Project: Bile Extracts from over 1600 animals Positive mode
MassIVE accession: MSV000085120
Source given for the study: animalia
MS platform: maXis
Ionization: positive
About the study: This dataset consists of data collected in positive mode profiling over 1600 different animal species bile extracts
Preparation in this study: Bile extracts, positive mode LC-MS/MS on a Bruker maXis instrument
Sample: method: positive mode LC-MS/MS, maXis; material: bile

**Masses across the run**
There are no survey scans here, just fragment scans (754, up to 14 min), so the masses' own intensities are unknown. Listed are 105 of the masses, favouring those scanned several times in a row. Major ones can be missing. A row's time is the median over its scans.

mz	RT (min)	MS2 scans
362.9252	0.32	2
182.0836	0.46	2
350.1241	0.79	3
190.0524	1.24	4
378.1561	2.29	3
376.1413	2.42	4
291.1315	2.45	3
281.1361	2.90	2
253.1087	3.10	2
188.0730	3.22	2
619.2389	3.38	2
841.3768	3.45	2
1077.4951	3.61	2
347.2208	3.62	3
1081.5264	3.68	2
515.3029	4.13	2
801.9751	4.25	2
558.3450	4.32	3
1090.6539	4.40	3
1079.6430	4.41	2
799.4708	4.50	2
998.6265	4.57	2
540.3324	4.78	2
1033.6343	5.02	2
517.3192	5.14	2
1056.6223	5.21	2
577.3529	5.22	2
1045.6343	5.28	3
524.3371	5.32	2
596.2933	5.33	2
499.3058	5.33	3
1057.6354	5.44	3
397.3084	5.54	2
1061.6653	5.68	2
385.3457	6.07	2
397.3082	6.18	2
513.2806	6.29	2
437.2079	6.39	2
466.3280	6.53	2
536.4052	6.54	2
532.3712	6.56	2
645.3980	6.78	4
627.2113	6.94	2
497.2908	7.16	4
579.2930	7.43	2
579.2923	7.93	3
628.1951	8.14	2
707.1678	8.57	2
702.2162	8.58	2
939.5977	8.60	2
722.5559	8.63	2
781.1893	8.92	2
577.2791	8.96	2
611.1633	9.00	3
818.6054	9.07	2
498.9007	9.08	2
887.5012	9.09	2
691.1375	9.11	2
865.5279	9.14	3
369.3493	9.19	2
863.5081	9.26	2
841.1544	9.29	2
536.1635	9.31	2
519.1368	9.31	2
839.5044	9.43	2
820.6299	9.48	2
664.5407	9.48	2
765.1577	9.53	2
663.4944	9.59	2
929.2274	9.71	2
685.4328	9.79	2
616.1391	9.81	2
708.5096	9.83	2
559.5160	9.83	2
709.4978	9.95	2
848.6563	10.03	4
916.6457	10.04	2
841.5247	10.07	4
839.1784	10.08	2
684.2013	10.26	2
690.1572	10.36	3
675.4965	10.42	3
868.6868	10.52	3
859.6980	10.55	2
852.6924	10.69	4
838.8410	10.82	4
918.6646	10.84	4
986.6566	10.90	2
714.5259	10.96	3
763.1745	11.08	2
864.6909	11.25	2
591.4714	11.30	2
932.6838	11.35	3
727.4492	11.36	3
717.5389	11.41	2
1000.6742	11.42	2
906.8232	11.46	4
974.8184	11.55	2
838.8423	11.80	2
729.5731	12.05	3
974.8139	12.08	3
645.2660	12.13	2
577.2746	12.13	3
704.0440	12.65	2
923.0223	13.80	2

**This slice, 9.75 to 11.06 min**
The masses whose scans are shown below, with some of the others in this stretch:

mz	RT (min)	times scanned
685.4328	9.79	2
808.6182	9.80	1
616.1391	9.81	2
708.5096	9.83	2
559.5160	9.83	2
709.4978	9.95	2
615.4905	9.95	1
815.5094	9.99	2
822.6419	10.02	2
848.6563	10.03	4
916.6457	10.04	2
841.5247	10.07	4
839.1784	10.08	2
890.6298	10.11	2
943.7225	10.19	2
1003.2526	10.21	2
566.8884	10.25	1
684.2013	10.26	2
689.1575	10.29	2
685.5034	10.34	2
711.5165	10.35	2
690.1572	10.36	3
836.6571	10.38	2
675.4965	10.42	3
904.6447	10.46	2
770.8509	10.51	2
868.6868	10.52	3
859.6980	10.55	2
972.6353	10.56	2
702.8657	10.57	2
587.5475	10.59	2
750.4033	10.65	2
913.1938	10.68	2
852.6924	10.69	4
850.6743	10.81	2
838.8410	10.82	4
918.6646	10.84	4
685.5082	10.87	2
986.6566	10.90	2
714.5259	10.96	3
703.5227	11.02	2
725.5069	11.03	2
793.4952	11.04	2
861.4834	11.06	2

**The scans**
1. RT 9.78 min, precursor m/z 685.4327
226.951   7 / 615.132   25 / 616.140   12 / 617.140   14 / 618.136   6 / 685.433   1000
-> Ion formula probably C42H63NaO4P+. Another ion of the same compound would help confirm this.

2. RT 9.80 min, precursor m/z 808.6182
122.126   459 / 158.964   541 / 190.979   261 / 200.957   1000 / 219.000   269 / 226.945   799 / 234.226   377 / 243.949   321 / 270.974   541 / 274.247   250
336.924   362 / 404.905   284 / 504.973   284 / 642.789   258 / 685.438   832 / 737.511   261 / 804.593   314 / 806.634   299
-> Ion formula probably C47H87NO7P+. This scan alone may not settle the call.

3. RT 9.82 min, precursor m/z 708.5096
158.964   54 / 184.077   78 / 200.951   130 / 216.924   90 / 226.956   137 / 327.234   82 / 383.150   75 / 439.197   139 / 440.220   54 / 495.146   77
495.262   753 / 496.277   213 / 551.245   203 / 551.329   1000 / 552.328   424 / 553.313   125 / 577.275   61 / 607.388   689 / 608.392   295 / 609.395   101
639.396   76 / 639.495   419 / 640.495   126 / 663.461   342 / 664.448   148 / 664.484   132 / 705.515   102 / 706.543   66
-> Tentative formulas, best first: C37H75NO9P+, score 0.08. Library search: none.

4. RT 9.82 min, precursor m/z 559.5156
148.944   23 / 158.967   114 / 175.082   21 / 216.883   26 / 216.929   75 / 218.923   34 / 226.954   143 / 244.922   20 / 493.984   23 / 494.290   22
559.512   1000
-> Reads as inorganic or metal-containing ion. This scan alone may not settle the call.

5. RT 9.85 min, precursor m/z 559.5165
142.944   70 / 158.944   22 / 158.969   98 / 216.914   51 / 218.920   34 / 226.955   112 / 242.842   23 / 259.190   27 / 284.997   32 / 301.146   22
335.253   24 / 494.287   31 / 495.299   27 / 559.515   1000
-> Reads as inorganic or metal-containing ion. This scan alone may not settle the call.

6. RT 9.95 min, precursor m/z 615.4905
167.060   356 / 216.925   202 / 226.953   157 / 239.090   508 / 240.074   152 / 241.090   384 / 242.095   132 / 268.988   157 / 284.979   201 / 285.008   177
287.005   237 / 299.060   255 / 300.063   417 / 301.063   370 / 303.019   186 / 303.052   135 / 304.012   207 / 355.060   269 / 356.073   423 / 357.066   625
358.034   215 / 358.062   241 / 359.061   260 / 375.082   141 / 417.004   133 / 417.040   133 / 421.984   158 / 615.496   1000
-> Ion formula probably C37H68NaO5+. This scan alone may not settle the call.

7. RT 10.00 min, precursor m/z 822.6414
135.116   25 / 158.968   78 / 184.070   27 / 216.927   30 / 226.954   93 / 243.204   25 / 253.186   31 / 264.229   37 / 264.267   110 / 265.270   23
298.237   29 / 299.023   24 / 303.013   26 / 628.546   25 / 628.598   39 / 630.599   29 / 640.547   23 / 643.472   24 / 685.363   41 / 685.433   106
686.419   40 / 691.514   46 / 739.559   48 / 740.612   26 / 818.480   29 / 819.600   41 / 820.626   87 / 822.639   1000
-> Ion formula probably C46H89NNaO9+. This scan alone may not settle the call.

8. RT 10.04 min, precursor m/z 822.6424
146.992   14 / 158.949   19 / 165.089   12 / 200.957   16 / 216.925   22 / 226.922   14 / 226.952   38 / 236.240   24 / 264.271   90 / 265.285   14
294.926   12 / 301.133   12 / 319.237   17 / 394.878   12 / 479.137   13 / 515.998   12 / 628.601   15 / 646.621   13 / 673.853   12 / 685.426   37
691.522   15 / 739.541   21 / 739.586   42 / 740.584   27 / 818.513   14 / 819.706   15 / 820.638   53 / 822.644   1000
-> Ion formula probably C46H89NNaO9+. This scan alone may not settle the call.

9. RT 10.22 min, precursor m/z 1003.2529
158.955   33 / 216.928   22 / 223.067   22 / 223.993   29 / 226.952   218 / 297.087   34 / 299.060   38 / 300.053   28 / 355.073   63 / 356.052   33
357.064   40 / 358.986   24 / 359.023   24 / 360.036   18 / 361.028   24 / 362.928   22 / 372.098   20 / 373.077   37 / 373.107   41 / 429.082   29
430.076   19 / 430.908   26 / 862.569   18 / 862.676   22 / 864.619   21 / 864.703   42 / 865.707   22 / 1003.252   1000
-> Reads as siloxane background ion. This scan alone may not settle the call.

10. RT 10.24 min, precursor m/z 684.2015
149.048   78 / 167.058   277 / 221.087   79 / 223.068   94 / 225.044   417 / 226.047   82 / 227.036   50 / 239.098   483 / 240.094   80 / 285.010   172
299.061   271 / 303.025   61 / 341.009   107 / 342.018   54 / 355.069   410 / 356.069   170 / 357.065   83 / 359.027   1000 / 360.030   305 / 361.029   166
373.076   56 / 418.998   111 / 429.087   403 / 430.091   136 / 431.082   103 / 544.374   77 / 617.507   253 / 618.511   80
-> Reads as siloxane background ion.

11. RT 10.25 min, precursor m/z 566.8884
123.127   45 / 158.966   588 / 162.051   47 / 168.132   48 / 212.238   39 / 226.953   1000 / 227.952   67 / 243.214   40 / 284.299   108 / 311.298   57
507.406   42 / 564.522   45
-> Reads as salt cluster ion.

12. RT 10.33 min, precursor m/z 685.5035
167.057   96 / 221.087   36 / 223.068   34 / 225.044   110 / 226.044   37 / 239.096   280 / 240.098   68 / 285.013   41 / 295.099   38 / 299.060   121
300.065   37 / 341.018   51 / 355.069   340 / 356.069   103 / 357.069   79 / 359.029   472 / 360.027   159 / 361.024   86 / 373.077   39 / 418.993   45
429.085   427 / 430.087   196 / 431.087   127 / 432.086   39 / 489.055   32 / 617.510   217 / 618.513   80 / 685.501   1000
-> Reads as siloxane background ion.

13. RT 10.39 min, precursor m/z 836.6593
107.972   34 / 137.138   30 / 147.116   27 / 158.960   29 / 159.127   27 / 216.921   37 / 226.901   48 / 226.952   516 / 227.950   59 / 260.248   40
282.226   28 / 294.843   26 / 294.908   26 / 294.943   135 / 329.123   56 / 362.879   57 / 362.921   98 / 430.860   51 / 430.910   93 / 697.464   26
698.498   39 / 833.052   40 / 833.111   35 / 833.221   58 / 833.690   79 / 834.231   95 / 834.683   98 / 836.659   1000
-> Ion formula probably C49H91NO7P+. This scan alone may not settle the call.

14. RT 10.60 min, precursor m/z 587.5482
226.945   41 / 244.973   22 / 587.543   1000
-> Reads as inorganic or metal-containing ion. This scan alone may not settle the call.

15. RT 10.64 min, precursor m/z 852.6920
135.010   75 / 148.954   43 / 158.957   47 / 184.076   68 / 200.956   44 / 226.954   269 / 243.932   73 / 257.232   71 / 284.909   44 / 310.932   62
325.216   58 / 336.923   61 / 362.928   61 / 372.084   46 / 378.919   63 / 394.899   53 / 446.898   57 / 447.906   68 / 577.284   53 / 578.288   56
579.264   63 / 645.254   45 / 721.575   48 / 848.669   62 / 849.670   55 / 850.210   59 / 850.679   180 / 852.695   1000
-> Ion formula probably C47H96N3NaO6P+. Another ion of the same compound would help confirm this.

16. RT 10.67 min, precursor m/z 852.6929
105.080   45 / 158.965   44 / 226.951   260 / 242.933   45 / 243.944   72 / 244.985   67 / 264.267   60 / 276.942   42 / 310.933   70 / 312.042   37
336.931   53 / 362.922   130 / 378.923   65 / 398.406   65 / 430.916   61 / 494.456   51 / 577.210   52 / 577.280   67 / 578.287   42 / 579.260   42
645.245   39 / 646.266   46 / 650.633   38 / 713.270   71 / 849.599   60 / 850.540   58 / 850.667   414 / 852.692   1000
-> Ion formula probably C47H96N3NaO6P+. Another ion of the same compound would help confirm this.

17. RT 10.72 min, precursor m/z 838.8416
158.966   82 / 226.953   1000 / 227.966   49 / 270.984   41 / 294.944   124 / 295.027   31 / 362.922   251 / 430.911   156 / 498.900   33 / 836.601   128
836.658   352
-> Reads as salt cluster ion.

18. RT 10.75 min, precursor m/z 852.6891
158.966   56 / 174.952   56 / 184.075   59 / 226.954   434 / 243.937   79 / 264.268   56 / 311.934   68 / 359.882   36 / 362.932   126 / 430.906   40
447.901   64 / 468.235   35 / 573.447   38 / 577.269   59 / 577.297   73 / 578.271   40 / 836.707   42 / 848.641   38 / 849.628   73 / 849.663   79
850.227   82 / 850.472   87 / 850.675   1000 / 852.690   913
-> Ion formula probably C47H96N3NaO6P+. Another ion of the same compound would help confirm this.

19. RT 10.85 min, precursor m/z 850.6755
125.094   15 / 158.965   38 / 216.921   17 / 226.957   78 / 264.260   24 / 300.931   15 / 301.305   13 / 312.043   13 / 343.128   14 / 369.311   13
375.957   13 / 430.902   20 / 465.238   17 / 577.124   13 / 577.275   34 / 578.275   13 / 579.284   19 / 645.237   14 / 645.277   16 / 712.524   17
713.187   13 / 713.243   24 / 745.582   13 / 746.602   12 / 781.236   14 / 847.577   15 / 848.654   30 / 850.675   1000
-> Ion formula probably C48H93NNaO9+. Another ion of the same compound would help confirm this.

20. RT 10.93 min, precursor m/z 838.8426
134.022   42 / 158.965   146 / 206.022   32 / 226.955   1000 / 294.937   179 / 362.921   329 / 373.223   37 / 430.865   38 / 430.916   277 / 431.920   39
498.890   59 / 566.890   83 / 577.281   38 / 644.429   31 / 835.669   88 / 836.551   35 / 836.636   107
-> Reads as salt cluster ion.

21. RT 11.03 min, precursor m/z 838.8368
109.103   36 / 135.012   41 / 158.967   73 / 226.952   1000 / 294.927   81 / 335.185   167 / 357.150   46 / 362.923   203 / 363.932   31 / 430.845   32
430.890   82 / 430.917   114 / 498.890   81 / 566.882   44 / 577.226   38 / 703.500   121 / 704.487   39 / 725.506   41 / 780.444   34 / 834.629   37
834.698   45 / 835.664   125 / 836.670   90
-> Reads as salt cluster ion. This scan alone may not settle the call.

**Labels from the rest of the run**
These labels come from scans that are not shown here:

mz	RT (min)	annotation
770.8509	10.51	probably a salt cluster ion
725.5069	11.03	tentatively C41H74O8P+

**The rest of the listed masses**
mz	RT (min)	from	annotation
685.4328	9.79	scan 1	tentatively C42H63NaO4P+
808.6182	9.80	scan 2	tentatively C47H87NO7P+
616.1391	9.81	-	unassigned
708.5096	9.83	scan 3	unassigned
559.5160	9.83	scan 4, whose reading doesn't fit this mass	unassigned
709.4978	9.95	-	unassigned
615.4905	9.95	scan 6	tentatively C37H68NaO5+
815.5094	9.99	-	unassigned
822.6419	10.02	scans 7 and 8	tentatively C46H89NNaO9+
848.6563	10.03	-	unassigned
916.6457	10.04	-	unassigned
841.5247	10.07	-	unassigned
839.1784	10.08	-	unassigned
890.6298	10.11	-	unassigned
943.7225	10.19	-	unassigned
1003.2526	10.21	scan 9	probably a siloxane background ion
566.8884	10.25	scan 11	probably a salt cluster ion
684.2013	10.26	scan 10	probably a siloxane background ion
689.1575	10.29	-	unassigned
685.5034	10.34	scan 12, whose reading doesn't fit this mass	unassigned
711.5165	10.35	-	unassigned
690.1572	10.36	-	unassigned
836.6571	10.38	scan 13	tentatively C49H91NO7P+
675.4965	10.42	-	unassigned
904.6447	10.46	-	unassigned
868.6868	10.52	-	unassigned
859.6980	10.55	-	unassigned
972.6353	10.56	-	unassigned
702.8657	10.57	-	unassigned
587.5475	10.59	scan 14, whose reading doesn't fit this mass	unassigned
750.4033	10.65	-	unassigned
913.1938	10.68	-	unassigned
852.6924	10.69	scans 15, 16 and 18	tentatively C47H96N3NaO6P+
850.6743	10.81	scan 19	tentatively C48H93NNaO9+
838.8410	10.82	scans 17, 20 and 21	probably a salt cluster ion
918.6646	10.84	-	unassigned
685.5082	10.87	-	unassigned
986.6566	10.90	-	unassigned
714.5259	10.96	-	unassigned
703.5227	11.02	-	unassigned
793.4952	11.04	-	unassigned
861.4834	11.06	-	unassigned